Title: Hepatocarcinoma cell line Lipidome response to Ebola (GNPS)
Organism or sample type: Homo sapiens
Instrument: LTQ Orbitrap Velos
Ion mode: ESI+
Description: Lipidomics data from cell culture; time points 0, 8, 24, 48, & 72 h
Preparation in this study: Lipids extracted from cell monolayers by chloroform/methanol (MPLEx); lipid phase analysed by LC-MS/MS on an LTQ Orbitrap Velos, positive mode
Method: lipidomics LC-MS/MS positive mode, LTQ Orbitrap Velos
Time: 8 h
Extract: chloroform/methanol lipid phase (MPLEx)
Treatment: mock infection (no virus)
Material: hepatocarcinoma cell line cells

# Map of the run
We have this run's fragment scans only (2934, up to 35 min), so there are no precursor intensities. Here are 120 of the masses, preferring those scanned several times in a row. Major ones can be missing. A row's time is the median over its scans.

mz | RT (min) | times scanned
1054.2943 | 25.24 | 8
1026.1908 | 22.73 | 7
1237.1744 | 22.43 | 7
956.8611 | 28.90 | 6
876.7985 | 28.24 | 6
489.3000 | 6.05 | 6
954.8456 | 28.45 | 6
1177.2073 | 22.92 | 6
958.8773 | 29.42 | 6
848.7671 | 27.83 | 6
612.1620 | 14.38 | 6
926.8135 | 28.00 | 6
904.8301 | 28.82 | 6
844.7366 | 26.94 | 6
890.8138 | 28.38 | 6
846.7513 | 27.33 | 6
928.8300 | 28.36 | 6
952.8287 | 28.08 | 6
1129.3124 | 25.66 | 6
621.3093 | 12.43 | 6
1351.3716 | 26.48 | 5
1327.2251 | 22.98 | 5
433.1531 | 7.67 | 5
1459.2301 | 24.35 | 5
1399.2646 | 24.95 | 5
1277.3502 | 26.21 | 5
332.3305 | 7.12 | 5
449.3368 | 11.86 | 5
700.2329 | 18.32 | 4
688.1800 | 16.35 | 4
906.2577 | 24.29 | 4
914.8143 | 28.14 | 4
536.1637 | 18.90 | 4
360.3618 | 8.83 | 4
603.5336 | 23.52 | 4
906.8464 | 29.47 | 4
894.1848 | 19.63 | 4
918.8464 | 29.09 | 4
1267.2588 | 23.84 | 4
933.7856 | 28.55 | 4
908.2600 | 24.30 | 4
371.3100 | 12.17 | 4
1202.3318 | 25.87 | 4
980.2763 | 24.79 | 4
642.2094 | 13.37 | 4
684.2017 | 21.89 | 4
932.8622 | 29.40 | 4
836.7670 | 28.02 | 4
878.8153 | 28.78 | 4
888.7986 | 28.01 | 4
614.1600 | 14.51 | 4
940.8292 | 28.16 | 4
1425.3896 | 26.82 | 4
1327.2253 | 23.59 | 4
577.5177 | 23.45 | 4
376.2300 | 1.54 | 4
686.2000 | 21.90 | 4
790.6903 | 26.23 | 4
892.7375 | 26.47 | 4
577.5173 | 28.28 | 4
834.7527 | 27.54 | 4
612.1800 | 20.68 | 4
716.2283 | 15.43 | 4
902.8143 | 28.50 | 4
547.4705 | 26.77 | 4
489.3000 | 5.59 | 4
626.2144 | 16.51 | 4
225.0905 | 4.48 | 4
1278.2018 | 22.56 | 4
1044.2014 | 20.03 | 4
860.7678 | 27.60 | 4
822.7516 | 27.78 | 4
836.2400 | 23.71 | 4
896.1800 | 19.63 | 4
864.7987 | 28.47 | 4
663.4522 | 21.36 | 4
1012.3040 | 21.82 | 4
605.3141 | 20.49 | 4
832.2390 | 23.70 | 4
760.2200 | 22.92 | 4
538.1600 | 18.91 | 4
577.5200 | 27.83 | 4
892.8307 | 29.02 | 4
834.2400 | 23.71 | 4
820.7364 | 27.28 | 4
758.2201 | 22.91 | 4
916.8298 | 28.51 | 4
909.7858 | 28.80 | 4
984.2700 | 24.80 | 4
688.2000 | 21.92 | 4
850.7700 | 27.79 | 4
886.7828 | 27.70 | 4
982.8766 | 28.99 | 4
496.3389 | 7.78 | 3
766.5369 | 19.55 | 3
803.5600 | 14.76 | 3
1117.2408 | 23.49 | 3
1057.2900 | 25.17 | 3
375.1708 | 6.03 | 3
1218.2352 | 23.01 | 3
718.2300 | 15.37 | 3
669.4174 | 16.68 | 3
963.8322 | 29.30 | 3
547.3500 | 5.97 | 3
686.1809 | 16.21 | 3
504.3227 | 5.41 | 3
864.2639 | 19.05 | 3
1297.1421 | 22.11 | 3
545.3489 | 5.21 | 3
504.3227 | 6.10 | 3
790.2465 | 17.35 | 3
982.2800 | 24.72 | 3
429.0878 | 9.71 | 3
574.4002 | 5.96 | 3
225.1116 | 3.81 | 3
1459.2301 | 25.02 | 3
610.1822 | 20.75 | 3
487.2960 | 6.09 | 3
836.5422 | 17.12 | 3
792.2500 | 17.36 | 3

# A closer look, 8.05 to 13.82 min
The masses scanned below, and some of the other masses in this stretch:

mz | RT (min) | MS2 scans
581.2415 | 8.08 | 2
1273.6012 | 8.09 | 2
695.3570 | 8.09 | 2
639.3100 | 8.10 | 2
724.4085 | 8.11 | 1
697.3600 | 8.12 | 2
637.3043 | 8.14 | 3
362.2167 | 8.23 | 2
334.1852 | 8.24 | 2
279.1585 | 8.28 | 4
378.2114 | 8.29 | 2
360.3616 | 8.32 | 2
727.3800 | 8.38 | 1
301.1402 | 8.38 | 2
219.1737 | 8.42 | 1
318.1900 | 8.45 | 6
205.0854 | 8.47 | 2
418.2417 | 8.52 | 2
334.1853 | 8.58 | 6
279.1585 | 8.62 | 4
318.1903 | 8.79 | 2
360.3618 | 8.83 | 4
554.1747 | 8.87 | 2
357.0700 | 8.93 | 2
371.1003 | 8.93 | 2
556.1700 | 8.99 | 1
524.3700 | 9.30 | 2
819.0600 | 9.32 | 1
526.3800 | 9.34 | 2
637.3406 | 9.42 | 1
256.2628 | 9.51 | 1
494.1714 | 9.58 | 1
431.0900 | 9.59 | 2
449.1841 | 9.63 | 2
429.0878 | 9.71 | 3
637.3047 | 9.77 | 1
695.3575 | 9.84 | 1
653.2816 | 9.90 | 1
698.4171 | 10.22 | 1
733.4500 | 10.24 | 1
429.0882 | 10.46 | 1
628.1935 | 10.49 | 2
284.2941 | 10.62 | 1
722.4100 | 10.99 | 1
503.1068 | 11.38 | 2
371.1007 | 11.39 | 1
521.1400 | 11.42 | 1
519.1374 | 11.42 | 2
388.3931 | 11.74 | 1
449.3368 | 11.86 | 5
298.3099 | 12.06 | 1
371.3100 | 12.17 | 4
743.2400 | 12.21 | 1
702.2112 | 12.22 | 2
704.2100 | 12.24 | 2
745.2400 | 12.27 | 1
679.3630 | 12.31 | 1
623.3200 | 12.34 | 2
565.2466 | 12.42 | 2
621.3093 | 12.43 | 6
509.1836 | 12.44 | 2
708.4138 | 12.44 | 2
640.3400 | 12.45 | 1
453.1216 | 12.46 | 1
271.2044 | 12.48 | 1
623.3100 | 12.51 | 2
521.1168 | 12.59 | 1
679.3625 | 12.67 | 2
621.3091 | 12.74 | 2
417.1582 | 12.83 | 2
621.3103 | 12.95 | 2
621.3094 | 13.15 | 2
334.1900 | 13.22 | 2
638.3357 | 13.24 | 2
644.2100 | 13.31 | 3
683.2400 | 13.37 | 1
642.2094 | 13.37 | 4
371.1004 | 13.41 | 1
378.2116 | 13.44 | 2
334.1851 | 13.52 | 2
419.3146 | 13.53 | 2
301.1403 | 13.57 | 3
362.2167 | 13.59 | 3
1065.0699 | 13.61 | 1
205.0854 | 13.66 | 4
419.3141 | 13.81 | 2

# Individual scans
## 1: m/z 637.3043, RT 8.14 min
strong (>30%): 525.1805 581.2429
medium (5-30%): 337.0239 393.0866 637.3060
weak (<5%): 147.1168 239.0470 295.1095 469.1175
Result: Best ion formula, uncertain: C33H51O8P2+. Another ion of the same compound would help confirm this.
Peak assignments:
  337.0239 C11H15O8P2+
  393.0866 C15H23O8P2+
  469.1175 C21H27O8P2+ (loss of C12H24)
  525.1805 C25H35O8P2+ (loss of C8H16)
  581.2429 C29H43O8P2+ (loss of C4H8)
  637.3060 precursor

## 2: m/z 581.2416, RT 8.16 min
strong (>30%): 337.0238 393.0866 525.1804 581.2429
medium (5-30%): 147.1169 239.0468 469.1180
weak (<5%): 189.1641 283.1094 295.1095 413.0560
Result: Candidate ion formulas, none certain: C30H37N4O6S+ 0.08. Mass differences fit C4H8 to 525.1804. By mass alone: 147.1169 C11H15+.

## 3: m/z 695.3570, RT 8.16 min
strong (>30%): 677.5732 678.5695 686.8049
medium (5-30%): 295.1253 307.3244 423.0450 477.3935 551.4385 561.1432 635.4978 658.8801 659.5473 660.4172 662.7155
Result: Best ion formula, uncertain: C35H57N2O8P2+. Another ion of the same compound would help confirm this. Much of the strong signal is not assigned to this ion.

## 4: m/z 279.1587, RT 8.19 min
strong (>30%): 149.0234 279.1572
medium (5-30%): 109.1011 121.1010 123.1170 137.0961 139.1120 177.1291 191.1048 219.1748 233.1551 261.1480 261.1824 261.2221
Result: Ion C16H23O4+, likely [M+H]+ of C16H22O4; structure open. Likely class: Benzene and substituted derivatives.
Peak assignments:
  109.1011 C8H13+ (loss of C8H10O4)
  121.1010 C9H13+ (loss of C7H10O4)
  123.1170 C9H15+ (loss of C7H8O4)
  137.0961 C9H13O+ (loss of C7H10O3)
  139.1120 C9H15O+ (loss of C7H8O3)
  149.0234 C8H5O3+ (loss of C8H18O)
  261.1480 C16H21O3+ (loss of H2O)
  279.1572 precursor

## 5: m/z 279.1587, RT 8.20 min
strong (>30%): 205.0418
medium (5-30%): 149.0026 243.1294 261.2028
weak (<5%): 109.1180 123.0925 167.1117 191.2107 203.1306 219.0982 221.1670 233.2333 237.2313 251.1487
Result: Ion formula C16H23O4+; adduct and structure open. A better scan would help confirm this. Much of the strong signal is not assigned to this ion.

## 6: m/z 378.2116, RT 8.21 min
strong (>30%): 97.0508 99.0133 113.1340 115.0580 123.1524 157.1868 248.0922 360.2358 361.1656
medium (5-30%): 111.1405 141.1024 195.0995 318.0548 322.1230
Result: By mass alone: 141.1024 C7H13N2O+, 97.0508 C3H5N4+.

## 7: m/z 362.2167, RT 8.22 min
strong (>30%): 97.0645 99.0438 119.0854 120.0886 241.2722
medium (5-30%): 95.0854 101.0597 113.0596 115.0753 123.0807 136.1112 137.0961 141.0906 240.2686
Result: Ion C17H32NO7+, likely [M+NH4]+ of C17H28O7; structure open. A better scan would help confirm this.
Peak assignments:
  95.0854 C7H11+
  97.0645 C6H9O+
  99.0438 C5H7O2+
  101.0597 C5H9O2+
  113.0596 C6H9O2+
  115.0753 C6H11O2+
  119.0854 C9H11+
  123.0807 C8H11O+
  137.0961 C9H13O+
  141.0906 C8H13O2+

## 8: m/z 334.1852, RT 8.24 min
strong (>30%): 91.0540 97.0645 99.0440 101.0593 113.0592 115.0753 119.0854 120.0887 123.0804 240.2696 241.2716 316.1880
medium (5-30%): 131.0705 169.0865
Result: Best ion formula, uncertain: C15H28NO7+. This spectrum alone may not be enough to confirm it.
Peak assignments:
  91.0540 C7H7+
  97.0645 C6H9O+
  99.0440 C5H7O2+
  101.0593 C5H9O2+
  113.0592 C6H9O2+
  115.0753 C6H11O2+
  119.0854 C9H11+
  123.0804 C8H11O+
  131.0705 C6H11O3+
  169.0865 C9H13O3+ (loss of C6H15NO4)

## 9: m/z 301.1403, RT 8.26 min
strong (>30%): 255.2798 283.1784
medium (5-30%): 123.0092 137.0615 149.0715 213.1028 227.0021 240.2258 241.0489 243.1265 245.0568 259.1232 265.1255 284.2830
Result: Ion formula C16H22NaO4+; adduct and structure open. Another ion of the same compound would help confirm this. Much of the strong signal is not assigned to this ion.

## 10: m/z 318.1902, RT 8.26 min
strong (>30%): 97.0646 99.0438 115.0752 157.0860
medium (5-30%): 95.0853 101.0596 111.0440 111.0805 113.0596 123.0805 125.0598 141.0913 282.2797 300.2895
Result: Ion C15H28NO6+, likely [M+NH4]+ of C15H24O6; structure open.
Candidates for C15H24O6 [M+NH4]+, with the chance of each:
  CC=COC1C(C2COC(C)(C)O2)OC2OC(C)(C)OC21, p=11%
  not listed, p=89%
Peak assignments:
  95.0853 C7H11+
  97.0646 C6H9O+
  99.0438 C5H7O2+
  101.0596 C5H9O2+
  111.0440 C6H7O2+
  111.0805 C7H11O+
  113.0596 C6H9O2+
  115.0752 C6H11O2+
  123.0805 C8H11O+ (loss of C7H17NO5)
  125.0598 C7H9O2+ (loss of C8H19NO4)
  141.0913 C8H13O2+ (loss of C7H15NO4)
  157.0860 C8H13O3+ (loss of C7H15NO3)

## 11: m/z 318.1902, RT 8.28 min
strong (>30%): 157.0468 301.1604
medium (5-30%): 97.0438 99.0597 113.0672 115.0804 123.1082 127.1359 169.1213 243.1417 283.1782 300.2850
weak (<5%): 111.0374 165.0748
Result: Ion formula C15H28NO6+; adduct and structure open. A better scan would help confirm this.

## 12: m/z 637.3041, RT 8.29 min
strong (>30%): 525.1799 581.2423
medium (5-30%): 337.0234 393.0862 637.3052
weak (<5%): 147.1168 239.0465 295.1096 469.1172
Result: Best ion formula, uncertain: C33H51O8P2+. Another ion of the same compound would help confirm this.
Peak assignments:
  337.0234 C11H15O8P2+
  393.0862 C15H23O8P2+
  469.1172 C21H27O8P2+ (loss of C12H24)
  525.1799 C25H35O8P2+ (loss of C8H16)
  581.2423 C29H43O8P2+ (loss of C4H8)
  637.3052 precursor

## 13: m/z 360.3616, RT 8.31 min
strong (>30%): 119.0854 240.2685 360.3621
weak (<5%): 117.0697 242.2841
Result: [M]+ of C25H46N; a weak lead is (4-ethylphenyl)methyl-dimethyl-tetradecylazanium, CCCCCCCCCCCCCC[N+](C)(C)Cc1ccc(CC)cc1 or something close to it. Likely class: Benzene and substituted derivatives.
Peak assignments:
  119.0854 C9H11+
  240.2685 C16H34N+ (loss of C9H12)
  360.3621 precursor

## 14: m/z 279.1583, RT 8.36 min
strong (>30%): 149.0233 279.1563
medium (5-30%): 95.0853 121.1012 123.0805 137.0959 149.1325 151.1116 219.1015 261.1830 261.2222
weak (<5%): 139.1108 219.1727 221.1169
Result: Ion C16H23O4+, likely [M+H]+ of C16H22O4; structure open. Likely class: Benzene and substituted derivatives.
Candidates for C16H22O4 [M+H]+, with the chance of each:
  Dibutyl phthalate, CCCCOC(=O)c1ccccc1C(=O)OCCCC, p=13%
  Octyl hydrogen phthalate, CCCCCCCCOC(=O)c1ccccc1C(=O)O, p=4%
  Diisobutyl phthalate, CC(C)COC(=O)c1ccccc1C(=O)OCC(C)C, p=4%
  not listed, p=79%
Peak assignments:
  95.0853 C7H11+ (loss of C9H12O4)
  121.1012 C9H13+ (loss of C7H10O4)
  123.0805 C8H11O+ (loss of C8H12O3)
  137.0959 C9H13O+ (loss of C7H10O3)
  139.1108 C9H15O+ (loss of C7H8O3)
  149.0233 C8H5O3+ (loss of C8H18O)
  149.1325 C11H17+ (loss of C5H6O4)
  151.1116 C10H15O+ (loss of C6H8O3)
  219.1015 C13H15O3+ (loss of C3H8O)
  221.1169 C13H17O3+ (loss of C3H6O)
  279.1563 precursor

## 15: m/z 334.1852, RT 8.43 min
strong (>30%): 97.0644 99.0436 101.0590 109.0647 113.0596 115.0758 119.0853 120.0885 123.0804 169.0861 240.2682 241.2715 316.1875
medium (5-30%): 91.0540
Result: Best ion formula, uncertain: C15H28NO7+. This spectrum alone may not be enough to confirm it.
Peak assignments:
  91.0540 C7H7+
  97.0644 C6H9O+
  99.0436 C5H7O2+
  101.0590 C5H9O2+
  109.0647 C7H9O+
  113.0596 C6H9O2+
  115.0758 C6H11O2+
  119.0853 C9H11+
  123.0804 C8H11O+
  169.0861 C9H13O3+ (loss of C6H15NO4)

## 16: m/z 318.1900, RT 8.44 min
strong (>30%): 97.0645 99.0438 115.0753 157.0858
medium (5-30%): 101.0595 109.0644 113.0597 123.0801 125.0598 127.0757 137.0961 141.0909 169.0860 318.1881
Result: Ion C15H28NO6+, likely [M+NH4]+ of C15H24O6; structure open.
Candidates for C15H24O6 [M+NH4]+, with the chance of each:
  CC=COC1C(C2COC(C)(C)O2)OC2OC(C)(C)OC21, p=11%
  not listed, p=89%
Peak assignments:
  97.0645 C6H9O+
  99.0438 C5H7O2+
  101.0595 C5H9O2+
  109.0644 C7H9O+
  113.0597 C6H9O2+
  115.0753 C6H11O2+
  123.0801 C8H11O+ (loss of C7H17NO5)
  125.0598 C7H9O2+ (loss of C8H19NO4)
  127.0757 C7H11O2+ (loss of C8H17NO4)
  137.0961 C9H13O+ (loss of C6H15NO5)
  141.0909 C8H13O2+ (loss of C7H15NO4)
  157.0858 C8H13O3+ (loss of C7H15NO3)
  169.0860 C9H13O3+ (loss of C6H15NO3)
  318.1881 precursor

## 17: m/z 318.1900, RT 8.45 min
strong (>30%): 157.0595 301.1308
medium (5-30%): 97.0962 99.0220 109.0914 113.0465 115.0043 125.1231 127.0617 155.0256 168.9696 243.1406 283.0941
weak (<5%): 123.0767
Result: Ion formula C15H28NO6+; adduct and structure open. A better scan would help confirm this. Much of the strong signal is not assigned to this ion.

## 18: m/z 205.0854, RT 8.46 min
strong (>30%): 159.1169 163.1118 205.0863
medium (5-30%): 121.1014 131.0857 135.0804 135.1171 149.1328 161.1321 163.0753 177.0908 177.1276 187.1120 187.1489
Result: Best ion formula, uncertain: C12H13O3+. A better scan would help confirm this.

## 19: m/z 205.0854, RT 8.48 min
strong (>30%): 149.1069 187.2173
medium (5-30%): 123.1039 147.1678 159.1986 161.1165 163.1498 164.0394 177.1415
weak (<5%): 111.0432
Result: Best ion formula, uncertain: C12H13O3+. A better scan would help confirm this. Much of the strong signal is not assigned to this ion.

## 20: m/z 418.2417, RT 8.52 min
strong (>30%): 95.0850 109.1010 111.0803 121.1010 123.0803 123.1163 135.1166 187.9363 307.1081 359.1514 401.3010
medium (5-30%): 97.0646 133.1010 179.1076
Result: By mass alone: 135.1166 C10H15+, 133.1010 C10H13+, 123.1163 C9H15+, 123.0803 C8H11O+, 121.1010 C9H13+, 111.0803 C7H11O+, 109.1010 C8H13+, 97.0646 C6H9O+, 95.0850 C7H11+.

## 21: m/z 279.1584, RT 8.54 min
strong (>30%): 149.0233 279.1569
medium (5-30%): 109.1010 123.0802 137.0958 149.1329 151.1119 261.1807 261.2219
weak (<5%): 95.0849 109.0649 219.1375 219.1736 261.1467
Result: Ion C16H23O4+, likely [M+H]+ of C16H22O4; structure open. Likely class: Benzene and substituted derivatives.
Peak assignments:
  109.1010 C8H13+ (loss of C8H10O4)
  123.0802 C8H11O+ (loss of C8H12O3)
  137.0958 C9H13O+ (loss of C7H10O3)
  149.0233 C8H5O3+ (loss of C8H18O)
  149.1329 C11H17+ (loss of C5H6O4)
  151.1119 C10H15O+ (loss of C6H8O3)
  219.1375 C14H19O2+ (loss of C2H4O2)
  279.1569 precursor

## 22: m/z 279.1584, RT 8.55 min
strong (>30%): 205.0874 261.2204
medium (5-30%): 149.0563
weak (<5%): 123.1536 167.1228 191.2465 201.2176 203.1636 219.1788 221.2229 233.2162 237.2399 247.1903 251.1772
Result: Ion formula C16H23O4+; adduct and structure open. A better scan would help confirm this.

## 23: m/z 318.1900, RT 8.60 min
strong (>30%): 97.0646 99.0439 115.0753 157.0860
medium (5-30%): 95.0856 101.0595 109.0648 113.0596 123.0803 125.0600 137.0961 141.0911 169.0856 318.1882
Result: Ion formula C15H28NO6+; adduct and structure open.
Peak assignments:
  95.0856 C7H11+
  97.0646 C6H9O+
  99.0439 C5H7O2+
  101.0595 C5H9O2+
  109.0648 C7H9O+
  113.0596 C6H9O2+
  115.0753 C6H11O2+
  123.0803 C8H11O+ (loss of C7H17NO5)
  125.0600 C7H9O2+ (loss of C8H19NO4)
  137.0961 C9H13O+ (loss of C6H15NO5)
  141.0911 C8H13O2+ (loss of C7H15NO4)
  157.0860 C8H13O3+ (loss of C7H15NO3)
  169.0856 C9H13O3+ (loss of C6H15NO3)
  318.1882 precursor

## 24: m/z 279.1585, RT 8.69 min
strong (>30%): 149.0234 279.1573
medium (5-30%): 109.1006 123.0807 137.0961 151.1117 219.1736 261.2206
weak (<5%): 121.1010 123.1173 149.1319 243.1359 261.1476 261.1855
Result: Ion C16H23O4+, likely [M+H]+ of C16H22O4; structure open. Likely class: Benzene and substituted derivatives.
Candidates for C16H22O4 [M+H]+, with the chance of each:
  Dibutyl phthalate, CCCCOC(=O)c1ccccc1C(=O)OCCCC, p=11%
  Diisobutyl phthalate, CC(C)COC(=O)c1ccccc1C(=O)OCC(C)C, p=4%
  Octyl hydrogen phthalate, CCCCCCCCOC(=O)c1ccccc1C(=O)O, p=4%
  not listed, p=81%
Peak assignments:
  109.1006 C8H13+ (loss of C8H10O4)
  121.1010 C9H13+ (loss of C7H10O4)
  123.0807 C8H11O+ (loss of C8H12O3)
  123.1173 C9H15+ (loss of C7H8O4)
  137.0961 C9H13O+ (loss of C7H10O3)
  149.0234 C8H5O3+ (loss of C8H18O)
  151.1117 C10H15O+ (loss of C6H8O3)
  261.1476 C16H21O3+ (loss of H2O)
  279.1573 precursor

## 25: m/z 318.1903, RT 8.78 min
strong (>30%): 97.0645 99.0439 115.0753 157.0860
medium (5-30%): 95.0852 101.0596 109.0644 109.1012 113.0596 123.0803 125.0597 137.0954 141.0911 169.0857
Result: Ion formula C15H28NO6+; adduct and structure open.
Peak assignments:
  95.0852 C7H11+
  97.0645 C6H9O+
  99.0439 C5H7O2+
  101.0596 C5H9O2+
  109.0644 C7H9O+
  109.1012 C8H13+
  113.0596 C6H9O2+
  115.0753 C6H11O2+
  123.0803 C8H11O+ (loss of C7H17NO5)
  125.0597 C7H9O2+ (loss of C8H19NO4)
  137.0954 C9H13O+ (loss of C6H15NO5)
  141.0911 C8H13O2+ (loss of C7H15NO4)
  157.0860 C8H13O3+ (loss of C7H15NO3)
  169.0857 C9H13O3+ (loss of C6H15NO3)

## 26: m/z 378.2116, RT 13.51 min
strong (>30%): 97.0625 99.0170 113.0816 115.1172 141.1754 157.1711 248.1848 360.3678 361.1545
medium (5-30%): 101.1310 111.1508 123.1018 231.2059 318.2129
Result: By mass alone: 113.0816 C4H9N4+.

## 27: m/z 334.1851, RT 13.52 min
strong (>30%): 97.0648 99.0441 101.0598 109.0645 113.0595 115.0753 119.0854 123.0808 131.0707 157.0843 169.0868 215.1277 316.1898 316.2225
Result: Best ion formula, uncertain: C15H28NO7+. This spectrum alone may not be enough to confirm it.
Peak assignments:
  97.0648 C6H9O+
  99.0441 C5H7O2+
  101.0598 C5H9O2+
  109.0645 C7H9O+
  113.0595 C6H9O2+
  115.0753 C6H11O2+
  119.0854 C9H11+
  123.0808 C8H11O+
  131.0707 C6H11O3+
  169.0868 C9H13O3+ (loss of C6H15NO4)
  215.1277 C11H19O4+ (loss of C4H9NO3)

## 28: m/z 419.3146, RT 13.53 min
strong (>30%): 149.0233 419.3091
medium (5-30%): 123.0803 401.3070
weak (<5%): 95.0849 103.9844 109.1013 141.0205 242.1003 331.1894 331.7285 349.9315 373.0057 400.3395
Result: [M+H]+ of C26H42O4; a weak lead is Diisononyl phthalate, CC(C)CCCCCCOC(=O)c1ccccc1C(=O)OCCCCCCC(C)C or something close to it. Likely class: Benzene and substituted derivatives.
Candidates for C26H42O4 [M+H]+, with the chance of each:
  Diisononyl phthalate, CC(C)CCCCCCOC(=O)c1ccccc1C(=O)OCCCCCCC(C)C, p=18%
  2-(16-methylheptadecoxycarbonyl)benzoic acid, CC(C)CCCCCCCCCCCCCCCOC(=O)c1ccccc1C(=O)O, p=7%
  Octyl decyl phthalate, CCCCCCCCCCOC(=O)c1ccccc1C(=O)OCCCCCCCC, p=5%
  2-octadecoxycarbonylbenzoic acid, CCCCCCCCCCCCCCCCCCOC(=O)c1ccccc1C(=O)O, p=5%
  Dinonyl phthalate, CCCCCCCCCOC(=O)c1ccccc1C(=O)OCCCCCCCCC, p=4%
  not listed, p=61%
Peak assignments:
  109.1013 C8H13+
  123.0803 C8H11O+
  149.0233 C8H5O3+

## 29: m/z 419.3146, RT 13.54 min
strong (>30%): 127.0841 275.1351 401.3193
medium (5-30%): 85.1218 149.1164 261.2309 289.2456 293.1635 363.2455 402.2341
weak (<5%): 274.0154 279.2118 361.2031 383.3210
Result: Ion formula C26H43O4+; adduct and structure open. A better scan would help confirm this. Much of the strong signal is not assigned to this ion.

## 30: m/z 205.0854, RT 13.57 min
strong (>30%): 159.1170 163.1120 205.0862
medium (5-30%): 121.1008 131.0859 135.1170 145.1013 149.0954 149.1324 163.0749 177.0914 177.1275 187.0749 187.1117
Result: Best ion formula, uncertain: C12H13O3+. A better scan would help confirm this.

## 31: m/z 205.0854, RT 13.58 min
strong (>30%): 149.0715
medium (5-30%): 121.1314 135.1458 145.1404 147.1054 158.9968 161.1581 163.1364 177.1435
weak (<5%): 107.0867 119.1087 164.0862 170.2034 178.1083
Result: Best ion formula, uncertain: C12H13O3+. A better scan would help confirm this. Much of the strong signal is not assigned to this ion.

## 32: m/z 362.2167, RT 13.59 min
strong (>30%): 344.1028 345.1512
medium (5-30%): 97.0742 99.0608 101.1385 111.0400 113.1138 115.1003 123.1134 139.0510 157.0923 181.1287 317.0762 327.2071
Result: Ion formula C17H32NO7+; adduct and structure open. A better scan would help confirm this. Much of the strong signal is not assigned to this ion.

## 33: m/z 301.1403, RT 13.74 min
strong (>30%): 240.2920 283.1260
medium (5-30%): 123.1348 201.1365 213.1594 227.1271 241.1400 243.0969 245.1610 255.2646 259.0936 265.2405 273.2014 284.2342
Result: Best ion formula, uncertain: C16H22NaO4+.

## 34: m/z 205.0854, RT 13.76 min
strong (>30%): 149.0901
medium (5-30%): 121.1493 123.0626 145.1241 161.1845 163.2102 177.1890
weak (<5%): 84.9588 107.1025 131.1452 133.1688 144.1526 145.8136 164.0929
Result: Best ion formula, uncertain: C12H13O3+. A better scan would help confirm this. Much of the strong signal is not assigned to this ion.

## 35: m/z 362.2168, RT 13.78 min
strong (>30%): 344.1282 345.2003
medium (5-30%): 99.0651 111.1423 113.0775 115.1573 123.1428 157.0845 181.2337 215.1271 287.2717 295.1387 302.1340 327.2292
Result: Ion formula C17H32NO7+; adduct and structure open. A better scan would help confirm this. Much of the strong signal is not assigned to this ion.

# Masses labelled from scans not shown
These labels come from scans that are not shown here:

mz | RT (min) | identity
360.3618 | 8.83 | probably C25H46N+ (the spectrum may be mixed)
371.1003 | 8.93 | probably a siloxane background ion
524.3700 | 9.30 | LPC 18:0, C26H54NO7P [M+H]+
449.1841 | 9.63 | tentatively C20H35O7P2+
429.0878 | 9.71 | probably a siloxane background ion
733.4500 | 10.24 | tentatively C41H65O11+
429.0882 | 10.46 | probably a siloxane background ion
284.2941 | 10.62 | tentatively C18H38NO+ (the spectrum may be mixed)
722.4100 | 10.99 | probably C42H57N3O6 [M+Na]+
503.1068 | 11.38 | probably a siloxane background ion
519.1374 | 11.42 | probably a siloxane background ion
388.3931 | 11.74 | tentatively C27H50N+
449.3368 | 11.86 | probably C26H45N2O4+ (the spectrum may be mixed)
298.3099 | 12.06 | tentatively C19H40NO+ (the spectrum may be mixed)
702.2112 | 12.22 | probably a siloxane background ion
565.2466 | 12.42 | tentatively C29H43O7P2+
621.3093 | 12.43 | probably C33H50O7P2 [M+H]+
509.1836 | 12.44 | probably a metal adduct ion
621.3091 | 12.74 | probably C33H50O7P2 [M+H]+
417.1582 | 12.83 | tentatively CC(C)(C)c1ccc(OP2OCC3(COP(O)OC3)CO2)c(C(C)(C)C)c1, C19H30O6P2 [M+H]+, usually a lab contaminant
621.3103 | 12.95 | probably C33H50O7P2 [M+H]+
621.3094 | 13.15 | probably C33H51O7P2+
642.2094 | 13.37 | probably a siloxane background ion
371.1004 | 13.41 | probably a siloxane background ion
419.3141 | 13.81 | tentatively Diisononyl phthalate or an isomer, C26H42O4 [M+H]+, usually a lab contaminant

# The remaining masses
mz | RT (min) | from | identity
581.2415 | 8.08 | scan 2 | no label
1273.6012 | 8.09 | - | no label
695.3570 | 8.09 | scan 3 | tentatively C35H57N2O8P2+ (the spectrum may be mixed)
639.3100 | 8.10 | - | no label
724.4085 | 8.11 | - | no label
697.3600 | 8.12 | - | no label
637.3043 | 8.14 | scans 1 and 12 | tentatively C33H51O8P2+
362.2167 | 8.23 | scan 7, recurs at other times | probably C17H28O7 [M+NH4]+ (perhaps background, or a peak's tail)
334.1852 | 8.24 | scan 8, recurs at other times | tentatively C15H28NO7+ (perhaps background, or a peak's tail)
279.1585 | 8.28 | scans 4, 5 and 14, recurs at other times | probably C16H22O4 [M+H]+ (perhaps background, or a peak's tail)
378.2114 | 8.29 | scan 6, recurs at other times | no label (perhaps background, or a peak's tail)
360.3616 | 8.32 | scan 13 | tentatively (4-ethylphenyl)methyl-dimethyl-tetradecylazanium or an isomer, C25H46N [M]+, usually a lab contaminant
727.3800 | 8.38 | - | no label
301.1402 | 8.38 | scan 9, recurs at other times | probably C16H22NaO4+ (the spectrum may be mixed) (perhaps background, or a peak's tail)
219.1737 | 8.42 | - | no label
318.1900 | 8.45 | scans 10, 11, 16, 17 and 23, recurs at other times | probably C15H24O6 [M+NH4]+ (perhaps background, or a peak's tail)
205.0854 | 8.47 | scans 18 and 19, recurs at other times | tentatively C12H13O3+ (perhaps background, or a peak's tail)
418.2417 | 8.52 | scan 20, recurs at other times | no label (perhaps background, or a peak's tail)
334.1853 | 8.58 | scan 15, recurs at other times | tentatively C15H28NO7+ (perhaps background, or a peak's tail)
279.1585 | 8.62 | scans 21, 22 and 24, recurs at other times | probably C16H22O4 [M+H]+ (perhaps background, or a peak's tail)
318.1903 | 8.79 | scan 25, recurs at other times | C15H28NO6+ (perhaps background, or a peak's tail)
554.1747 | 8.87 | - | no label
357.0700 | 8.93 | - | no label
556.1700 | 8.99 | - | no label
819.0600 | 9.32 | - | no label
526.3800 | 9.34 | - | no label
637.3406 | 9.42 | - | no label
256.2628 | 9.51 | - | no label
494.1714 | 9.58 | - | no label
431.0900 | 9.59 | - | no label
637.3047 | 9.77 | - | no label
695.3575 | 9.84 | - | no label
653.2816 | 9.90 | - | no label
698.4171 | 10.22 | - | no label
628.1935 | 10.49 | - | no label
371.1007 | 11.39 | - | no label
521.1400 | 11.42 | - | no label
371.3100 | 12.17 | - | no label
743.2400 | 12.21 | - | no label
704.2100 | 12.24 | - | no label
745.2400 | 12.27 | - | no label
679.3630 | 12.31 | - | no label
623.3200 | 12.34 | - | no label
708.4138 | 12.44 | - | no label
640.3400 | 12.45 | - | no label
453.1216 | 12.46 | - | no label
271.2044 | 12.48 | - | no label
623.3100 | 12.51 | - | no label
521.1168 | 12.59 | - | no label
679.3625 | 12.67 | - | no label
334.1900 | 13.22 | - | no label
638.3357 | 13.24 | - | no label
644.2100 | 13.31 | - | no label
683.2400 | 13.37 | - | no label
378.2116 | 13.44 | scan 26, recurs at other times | no label (perhaps background, or a peak's tail)
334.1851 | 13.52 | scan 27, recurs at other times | tentatively C15H28NO7+ (perhaps background, or a peak's tail)
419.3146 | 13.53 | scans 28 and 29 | tentatively Diisononyl phthalate or an isomer, C26H42O4 [M+H]+, usually a lab contaminant
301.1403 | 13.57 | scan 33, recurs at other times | tentatively C16H22NaO4+ (perhaps background, or a peak's tail)
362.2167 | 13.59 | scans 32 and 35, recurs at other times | probably C17H32NO7+ (the spectrum may be mixed) (perhaps background, or a peak's tail)
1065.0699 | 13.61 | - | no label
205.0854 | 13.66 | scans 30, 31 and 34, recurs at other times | tentatively C12H13O3+ (perhaps background, or a peak's tail)